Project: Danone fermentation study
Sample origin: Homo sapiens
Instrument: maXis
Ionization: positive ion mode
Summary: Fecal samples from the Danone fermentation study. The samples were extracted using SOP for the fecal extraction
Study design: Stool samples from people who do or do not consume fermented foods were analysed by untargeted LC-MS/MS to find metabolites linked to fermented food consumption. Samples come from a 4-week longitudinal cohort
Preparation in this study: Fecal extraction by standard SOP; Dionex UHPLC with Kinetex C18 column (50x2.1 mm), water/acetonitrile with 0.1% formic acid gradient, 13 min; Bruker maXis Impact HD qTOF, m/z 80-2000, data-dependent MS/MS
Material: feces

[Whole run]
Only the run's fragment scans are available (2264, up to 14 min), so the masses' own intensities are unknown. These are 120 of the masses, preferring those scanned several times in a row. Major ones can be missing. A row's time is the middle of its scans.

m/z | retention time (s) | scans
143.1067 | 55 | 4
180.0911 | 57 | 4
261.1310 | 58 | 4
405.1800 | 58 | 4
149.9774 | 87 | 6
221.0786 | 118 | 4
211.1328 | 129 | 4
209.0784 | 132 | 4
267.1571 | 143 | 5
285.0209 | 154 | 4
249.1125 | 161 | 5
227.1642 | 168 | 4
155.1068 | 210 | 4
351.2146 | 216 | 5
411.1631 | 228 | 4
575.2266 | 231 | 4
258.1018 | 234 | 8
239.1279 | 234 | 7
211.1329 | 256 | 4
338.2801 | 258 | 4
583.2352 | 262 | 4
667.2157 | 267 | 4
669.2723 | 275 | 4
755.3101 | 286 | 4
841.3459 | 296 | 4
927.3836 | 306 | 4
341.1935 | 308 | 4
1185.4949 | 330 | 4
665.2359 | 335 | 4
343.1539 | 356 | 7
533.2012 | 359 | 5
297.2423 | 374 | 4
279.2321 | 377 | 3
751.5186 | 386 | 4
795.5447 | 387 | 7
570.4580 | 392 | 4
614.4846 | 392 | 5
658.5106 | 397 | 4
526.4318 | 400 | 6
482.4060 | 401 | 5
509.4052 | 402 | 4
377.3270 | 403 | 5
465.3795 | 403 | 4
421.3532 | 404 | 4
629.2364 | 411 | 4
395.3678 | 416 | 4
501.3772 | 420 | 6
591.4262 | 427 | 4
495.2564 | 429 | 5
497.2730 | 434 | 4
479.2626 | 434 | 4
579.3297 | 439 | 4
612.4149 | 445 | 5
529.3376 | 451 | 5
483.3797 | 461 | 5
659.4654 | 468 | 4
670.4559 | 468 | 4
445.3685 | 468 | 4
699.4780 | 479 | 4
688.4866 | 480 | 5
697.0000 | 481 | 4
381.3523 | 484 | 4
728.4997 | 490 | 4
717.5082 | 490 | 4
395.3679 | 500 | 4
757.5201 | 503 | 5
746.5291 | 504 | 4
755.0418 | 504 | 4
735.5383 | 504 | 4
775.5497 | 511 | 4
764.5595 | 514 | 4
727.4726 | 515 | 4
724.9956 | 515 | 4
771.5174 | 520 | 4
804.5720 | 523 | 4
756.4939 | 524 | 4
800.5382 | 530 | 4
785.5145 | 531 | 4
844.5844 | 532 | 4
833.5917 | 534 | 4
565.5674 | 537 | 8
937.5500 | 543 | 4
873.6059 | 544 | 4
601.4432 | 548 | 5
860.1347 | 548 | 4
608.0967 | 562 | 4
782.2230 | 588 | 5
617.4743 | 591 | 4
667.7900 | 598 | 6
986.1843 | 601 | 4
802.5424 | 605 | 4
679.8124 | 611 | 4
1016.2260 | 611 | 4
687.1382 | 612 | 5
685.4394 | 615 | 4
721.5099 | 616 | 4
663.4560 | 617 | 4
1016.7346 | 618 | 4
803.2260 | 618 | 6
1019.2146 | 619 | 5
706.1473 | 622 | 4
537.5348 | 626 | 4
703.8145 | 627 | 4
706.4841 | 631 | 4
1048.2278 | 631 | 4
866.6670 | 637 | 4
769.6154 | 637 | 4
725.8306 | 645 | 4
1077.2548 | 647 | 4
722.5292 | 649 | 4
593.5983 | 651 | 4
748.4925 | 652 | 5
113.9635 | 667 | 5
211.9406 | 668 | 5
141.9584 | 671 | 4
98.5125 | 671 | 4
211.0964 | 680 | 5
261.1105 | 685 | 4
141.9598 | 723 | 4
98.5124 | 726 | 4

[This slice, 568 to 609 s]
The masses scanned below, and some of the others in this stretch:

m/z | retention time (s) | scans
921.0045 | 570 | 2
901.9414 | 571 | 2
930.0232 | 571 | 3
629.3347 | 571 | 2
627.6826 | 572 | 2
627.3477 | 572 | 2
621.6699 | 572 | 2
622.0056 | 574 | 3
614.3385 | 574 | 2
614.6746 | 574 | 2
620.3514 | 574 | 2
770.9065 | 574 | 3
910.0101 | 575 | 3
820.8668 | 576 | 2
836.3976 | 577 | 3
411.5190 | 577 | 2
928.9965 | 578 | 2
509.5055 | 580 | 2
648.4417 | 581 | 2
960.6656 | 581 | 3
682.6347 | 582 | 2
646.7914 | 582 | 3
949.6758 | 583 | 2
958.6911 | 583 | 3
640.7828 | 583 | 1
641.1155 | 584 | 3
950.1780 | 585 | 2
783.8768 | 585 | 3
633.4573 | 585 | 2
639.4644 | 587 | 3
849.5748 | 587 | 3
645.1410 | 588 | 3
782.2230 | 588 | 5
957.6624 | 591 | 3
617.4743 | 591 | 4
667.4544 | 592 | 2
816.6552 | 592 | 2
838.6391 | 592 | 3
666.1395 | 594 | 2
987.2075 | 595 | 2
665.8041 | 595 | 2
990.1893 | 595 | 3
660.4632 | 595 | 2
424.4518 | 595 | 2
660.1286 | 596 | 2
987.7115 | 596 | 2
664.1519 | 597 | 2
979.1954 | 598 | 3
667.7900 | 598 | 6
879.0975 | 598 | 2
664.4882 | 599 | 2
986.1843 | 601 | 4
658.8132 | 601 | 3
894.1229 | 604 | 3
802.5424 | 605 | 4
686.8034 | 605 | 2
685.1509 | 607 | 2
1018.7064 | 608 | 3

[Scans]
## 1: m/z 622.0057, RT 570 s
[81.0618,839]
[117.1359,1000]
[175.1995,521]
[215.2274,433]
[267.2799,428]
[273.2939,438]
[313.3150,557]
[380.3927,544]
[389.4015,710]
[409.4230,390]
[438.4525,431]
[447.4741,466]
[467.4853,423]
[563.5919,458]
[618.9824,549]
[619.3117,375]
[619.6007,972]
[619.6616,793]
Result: No annotation.

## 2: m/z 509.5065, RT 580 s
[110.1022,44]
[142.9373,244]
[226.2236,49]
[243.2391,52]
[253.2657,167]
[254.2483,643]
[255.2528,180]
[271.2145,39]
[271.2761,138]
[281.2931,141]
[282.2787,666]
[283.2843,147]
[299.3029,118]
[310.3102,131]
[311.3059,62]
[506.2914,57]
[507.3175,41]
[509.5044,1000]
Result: Likely formula C32H64N2O2 ([M+H]+, ion C32H65N2O2+). A better scan would help confirm this. (p = 0.76).
Ranked candidates for C32H64N2O2 [M+H]+: N-[2-(tetradecanoylamino)ethyl]hexadecanamide, CCCCCCCCCCCCCCCC(=O)NCCNC(=O)CCCCCCCCCCCCC: 0.47; none of these: 0.53
Fragment ions: 509.5044 = C32H65N2O2+ precursor; 311.3059 = C19H39N2O+; 310.3102 = C20H40NO+; 282.2787 = C18H36NO+; 281.2931 = C18H37N2+; 254.2483 = C16H32NO+

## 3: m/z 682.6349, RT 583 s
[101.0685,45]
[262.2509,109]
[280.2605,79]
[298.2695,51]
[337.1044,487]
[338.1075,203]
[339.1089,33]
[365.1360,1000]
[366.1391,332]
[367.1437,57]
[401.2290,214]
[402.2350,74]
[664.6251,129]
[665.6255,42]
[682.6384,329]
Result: The ion is C42H84NO5+.

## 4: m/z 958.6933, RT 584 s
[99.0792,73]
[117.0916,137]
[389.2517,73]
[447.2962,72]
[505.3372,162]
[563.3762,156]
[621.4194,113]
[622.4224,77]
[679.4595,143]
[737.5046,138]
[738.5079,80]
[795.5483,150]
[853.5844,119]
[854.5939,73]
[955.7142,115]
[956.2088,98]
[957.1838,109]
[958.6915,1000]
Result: Low-mass fragments fit 117.0916 C6H13O2+.

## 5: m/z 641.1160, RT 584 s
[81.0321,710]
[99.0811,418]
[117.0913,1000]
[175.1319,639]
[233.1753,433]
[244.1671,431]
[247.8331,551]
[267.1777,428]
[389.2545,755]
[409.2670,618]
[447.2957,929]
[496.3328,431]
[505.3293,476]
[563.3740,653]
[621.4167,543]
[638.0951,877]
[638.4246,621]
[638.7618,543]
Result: Best ion formula, uncertain: C30H25O16+. A better scan would help confirm this. Some main peaks are unassigned, so the spectrum may be mixed.

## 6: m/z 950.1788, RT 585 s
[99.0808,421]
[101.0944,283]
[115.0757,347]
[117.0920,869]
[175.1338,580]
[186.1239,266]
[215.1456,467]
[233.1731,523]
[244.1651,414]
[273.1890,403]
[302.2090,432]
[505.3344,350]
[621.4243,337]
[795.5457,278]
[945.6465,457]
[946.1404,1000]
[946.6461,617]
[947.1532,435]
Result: Low-mass fragments fit 115.0757 C6H11O2+, 99.0808 C6H11O+.

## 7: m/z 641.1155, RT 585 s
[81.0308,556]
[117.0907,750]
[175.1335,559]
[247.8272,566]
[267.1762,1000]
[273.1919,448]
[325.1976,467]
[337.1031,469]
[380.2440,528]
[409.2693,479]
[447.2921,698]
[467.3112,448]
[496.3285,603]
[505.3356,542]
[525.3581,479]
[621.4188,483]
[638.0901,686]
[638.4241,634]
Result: Best ion formula, uncertain: C30H25O16+. A better scan would help confirm this. Some main peaks are unassigned, so the spectrum may be mixed.

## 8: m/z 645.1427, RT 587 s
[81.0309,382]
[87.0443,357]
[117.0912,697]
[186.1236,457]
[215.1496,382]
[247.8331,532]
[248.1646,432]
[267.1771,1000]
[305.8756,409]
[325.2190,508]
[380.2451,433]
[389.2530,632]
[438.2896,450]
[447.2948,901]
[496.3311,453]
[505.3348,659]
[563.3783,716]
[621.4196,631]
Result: Low-mass fragments fit 117.0912 C6H13O2+, 87.0443 C4H7O2+.

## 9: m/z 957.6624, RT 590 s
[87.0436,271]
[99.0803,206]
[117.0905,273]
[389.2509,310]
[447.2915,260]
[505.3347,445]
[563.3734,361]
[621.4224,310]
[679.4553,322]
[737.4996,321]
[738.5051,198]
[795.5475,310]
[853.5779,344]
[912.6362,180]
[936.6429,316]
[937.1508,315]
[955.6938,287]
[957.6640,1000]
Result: Mass differences fit CH3NO to 912.6362. Low-mass fragments fit 87.0436 C4H7O2+.

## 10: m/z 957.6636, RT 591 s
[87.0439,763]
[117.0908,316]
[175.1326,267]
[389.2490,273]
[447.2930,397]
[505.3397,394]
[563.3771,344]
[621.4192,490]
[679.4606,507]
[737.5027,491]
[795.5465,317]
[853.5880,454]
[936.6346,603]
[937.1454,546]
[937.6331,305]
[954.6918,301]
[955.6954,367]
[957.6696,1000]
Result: Low-mass fragments fit 87.0439 C4H7O2+.

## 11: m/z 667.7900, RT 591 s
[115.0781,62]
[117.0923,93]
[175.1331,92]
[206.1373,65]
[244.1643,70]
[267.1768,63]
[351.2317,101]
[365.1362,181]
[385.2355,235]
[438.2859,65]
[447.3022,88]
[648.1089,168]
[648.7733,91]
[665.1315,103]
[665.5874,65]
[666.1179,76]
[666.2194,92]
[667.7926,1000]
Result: Likely inorganic or metal-containing ion. A better scan would help confirm this. (p = 0.66)

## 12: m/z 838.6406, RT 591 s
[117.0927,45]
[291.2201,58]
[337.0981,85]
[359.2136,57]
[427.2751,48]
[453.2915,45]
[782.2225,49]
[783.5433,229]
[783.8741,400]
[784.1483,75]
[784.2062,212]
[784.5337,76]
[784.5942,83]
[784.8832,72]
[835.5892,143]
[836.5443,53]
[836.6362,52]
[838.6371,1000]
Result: Best ion formula, uncertain: C46H89NNaO10+. Another ion of the same compound would help confirm this.

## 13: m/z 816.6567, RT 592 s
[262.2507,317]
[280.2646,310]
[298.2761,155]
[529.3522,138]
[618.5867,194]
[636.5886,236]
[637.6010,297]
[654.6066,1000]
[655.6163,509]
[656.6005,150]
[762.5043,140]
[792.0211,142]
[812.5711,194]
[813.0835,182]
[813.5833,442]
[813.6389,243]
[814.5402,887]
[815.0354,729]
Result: Best ion formula, uncertain: C46H90NO10+.

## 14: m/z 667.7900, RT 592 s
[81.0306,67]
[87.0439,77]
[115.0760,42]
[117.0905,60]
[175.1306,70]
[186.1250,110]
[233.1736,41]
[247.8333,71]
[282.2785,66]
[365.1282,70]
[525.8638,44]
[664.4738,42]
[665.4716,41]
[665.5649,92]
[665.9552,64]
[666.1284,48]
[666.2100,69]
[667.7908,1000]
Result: Likely inorganic or metal-containing ion. A better scan would help confirm this. (p = 0.75)

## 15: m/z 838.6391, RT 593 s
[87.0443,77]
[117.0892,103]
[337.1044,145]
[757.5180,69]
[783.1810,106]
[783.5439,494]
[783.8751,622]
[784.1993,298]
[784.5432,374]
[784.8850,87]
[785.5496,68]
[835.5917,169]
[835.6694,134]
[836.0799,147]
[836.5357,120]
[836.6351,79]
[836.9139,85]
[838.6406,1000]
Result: Best ion formula, uncertain: C46H89NNaO10+. Another ion of the same compound would help confirm this. Some main peaks are unassigned, so the spectrum may be mixed.

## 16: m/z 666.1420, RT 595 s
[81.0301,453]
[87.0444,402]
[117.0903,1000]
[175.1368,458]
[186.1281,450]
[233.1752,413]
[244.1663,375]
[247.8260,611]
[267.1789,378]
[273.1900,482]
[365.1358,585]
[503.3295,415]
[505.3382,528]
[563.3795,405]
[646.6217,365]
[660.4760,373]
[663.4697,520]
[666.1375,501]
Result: Likely inorganic or metal-containing ion. A better scan would help confirm this. (p = 0.78)

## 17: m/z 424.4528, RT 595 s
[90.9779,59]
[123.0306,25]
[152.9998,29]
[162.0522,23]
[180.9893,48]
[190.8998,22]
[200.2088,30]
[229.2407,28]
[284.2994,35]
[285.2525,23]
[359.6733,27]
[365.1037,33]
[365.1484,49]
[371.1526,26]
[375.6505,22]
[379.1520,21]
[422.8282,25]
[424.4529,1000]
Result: Best ion formula, uncertain: C28H58NO+. A better scan would help confirm this.

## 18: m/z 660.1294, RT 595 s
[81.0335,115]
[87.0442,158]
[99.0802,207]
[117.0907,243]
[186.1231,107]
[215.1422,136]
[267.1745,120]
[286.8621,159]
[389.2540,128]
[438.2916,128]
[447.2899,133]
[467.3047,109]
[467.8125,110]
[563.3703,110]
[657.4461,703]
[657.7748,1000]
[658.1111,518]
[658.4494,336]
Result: Low-mass fragments fit 87.0442 C4H7O2+, 81.0335 C5H5O+.

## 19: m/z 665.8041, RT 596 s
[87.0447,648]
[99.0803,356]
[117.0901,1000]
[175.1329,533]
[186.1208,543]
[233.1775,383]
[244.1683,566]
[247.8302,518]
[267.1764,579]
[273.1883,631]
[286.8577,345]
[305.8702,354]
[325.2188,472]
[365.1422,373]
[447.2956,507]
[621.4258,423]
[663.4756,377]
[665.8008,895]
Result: Likely inorganic or metal-containing ion. A better scan would help confirm this. (p = 0.78)

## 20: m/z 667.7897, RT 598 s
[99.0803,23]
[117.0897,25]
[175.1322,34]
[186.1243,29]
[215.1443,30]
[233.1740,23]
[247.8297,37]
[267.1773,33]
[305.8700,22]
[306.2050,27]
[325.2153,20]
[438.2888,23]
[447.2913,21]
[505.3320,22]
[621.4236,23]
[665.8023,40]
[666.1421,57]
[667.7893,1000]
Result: Likely inorganic or metal-containing ion. A better scan would help confirm this. (p = 0.78)

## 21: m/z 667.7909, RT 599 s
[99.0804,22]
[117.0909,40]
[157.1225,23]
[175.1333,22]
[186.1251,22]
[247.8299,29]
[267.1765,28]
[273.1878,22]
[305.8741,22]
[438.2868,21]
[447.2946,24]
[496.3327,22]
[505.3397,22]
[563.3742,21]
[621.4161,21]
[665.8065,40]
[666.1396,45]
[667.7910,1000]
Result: Likely inorganic or metal-containing ion. A better scan would help confirm this. (p = 0.78)

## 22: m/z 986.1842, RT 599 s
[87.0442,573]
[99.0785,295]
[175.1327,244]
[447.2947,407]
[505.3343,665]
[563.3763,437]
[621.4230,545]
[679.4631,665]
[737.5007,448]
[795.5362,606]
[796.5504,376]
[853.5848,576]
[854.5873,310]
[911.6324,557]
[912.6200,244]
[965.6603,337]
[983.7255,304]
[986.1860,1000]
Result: Low-mass fragments fit 87.0442 C4H7O2+.

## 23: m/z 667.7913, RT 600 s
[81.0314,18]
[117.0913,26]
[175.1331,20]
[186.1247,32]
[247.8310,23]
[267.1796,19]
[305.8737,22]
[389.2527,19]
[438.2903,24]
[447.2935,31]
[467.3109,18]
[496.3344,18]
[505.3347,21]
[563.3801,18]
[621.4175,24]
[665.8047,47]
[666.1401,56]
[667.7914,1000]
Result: Likely inorganic or metal-containing ion. A better scan would help confirm this. (p = 0.78)

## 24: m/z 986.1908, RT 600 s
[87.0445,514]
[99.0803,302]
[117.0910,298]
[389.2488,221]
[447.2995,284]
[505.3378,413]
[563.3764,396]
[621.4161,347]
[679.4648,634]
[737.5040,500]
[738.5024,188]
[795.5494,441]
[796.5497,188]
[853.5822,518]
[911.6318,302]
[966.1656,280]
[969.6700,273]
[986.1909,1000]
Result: Low-mass fragments fit 117.0910 C6H13O2+, 87.0445 C4H7O2+.

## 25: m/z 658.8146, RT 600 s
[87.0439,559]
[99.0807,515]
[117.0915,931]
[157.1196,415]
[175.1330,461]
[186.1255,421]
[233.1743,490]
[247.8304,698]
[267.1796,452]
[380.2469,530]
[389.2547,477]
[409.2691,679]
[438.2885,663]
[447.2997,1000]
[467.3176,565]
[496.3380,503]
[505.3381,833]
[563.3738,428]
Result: Low-mass fragments fit 117.0915 C6H13O2+, 99.0807 C6H11O+, 87.0439 C4H7O2+.

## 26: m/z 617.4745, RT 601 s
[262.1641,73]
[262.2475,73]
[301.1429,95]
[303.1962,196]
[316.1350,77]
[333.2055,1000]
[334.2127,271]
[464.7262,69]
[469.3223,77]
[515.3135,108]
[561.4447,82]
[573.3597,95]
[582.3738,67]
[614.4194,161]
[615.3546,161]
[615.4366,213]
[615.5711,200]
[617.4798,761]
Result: Best ion formula, uncertain: C38H65O6+. A better scan would help confirm this. (p = 0.78).
Ranked candidates for C38H64O6 [M+H]+: C=C1CC2OC2C2(CCC(C(=CC=CC(C)(C)O)COC(=O)CCCCCCCCCCCCCCCCC)C1CO)CO2: 0.15; none of these: 0.85
Fragment ions: 617.4798 = C38H65O6+ precursor; 334.2127 = C20H30O4+•; 333.2055 = C20H29O4+; 303.1962 = C19H27O3+; 301.1429 = C18H21O4+

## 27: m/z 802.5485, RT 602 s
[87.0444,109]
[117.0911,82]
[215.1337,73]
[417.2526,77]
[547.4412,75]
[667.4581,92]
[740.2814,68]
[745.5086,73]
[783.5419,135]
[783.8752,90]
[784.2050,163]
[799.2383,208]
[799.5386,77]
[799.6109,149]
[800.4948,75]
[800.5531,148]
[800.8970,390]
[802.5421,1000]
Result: Low-mass fragments fit 117.0911 C6H13O2+, 87.0444 C4H7O2+.

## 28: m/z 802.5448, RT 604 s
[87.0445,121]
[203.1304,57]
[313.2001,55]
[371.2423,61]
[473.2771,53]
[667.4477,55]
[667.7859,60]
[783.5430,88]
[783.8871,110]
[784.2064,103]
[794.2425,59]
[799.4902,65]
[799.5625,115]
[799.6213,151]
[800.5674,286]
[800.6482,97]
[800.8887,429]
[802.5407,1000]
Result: Low-mass fragments fit 87.0445 C4H7O2+.

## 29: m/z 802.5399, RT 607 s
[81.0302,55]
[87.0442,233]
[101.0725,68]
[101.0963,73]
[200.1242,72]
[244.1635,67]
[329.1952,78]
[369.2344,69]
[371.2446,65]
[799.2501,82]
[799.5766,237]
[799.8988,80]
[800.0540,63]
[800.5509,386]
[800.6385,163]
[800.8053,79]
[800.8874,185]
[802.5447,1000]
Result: Low-mass fragments fit 101.0963 C6H13O+, 87.0442 C4H7O2+.

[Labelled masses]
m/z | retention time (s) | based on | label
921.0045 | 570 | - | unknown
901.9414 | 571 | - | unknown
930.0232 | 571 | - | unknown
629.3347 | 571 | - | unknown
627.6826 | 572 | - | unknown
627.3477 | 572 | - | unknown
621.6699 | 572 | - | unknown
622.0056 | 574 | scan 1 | unknown
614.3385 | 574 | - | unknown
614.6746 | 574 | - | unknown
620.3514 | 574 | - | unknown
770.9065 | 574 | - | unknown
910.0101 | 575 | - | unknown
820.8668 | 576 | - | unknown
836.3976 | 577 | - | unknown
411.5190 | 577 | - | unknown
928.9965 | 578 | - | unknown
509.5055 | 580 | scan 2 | probably C32H64N2O2 [M+H]+
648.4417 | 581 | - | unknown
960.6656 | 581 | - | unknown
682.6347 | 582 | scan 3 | probably C42H84NO5+
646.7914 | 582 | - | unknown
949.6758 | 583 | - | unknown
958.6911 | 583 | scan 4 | unknown
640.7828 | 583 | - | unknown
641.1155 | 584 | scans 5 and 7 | tentatively C30H25O16+ (the spectrum may be mixed)
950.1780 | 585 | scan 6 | unknown
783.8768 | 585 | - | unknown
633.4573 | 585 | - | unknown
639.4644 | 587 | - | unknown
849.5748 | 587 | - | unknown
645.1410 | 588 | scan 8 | unknown
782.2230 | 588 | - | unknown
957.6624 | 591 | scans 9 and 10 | unknown
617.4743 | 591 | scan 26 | tentatively C38H65O6+
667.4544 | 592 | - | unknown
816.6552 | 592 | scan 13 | tentatively C46H90NO10+
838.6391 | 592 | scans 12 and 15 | tentatively C46H89NNaO10+
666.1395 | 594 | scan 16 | probably an inorganic or metal-containing ion
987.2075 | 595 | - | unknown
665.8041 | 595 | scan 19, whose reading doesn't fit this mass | unknown
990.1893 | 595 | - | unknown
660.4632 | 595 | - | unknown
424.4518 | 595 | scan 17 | tentatively C28H58NO+
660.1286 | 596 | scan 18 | unknown
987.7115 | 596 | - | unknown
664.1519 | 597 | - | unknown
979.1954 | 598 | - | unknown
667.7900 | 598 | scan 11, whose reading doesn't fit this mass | unknown
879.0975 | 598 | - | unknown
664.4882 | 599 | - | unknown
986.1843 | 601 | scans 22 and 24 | unknown
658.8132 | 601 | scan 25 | unknown
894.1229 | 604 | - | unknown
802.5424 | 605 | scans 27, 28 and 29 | unknown
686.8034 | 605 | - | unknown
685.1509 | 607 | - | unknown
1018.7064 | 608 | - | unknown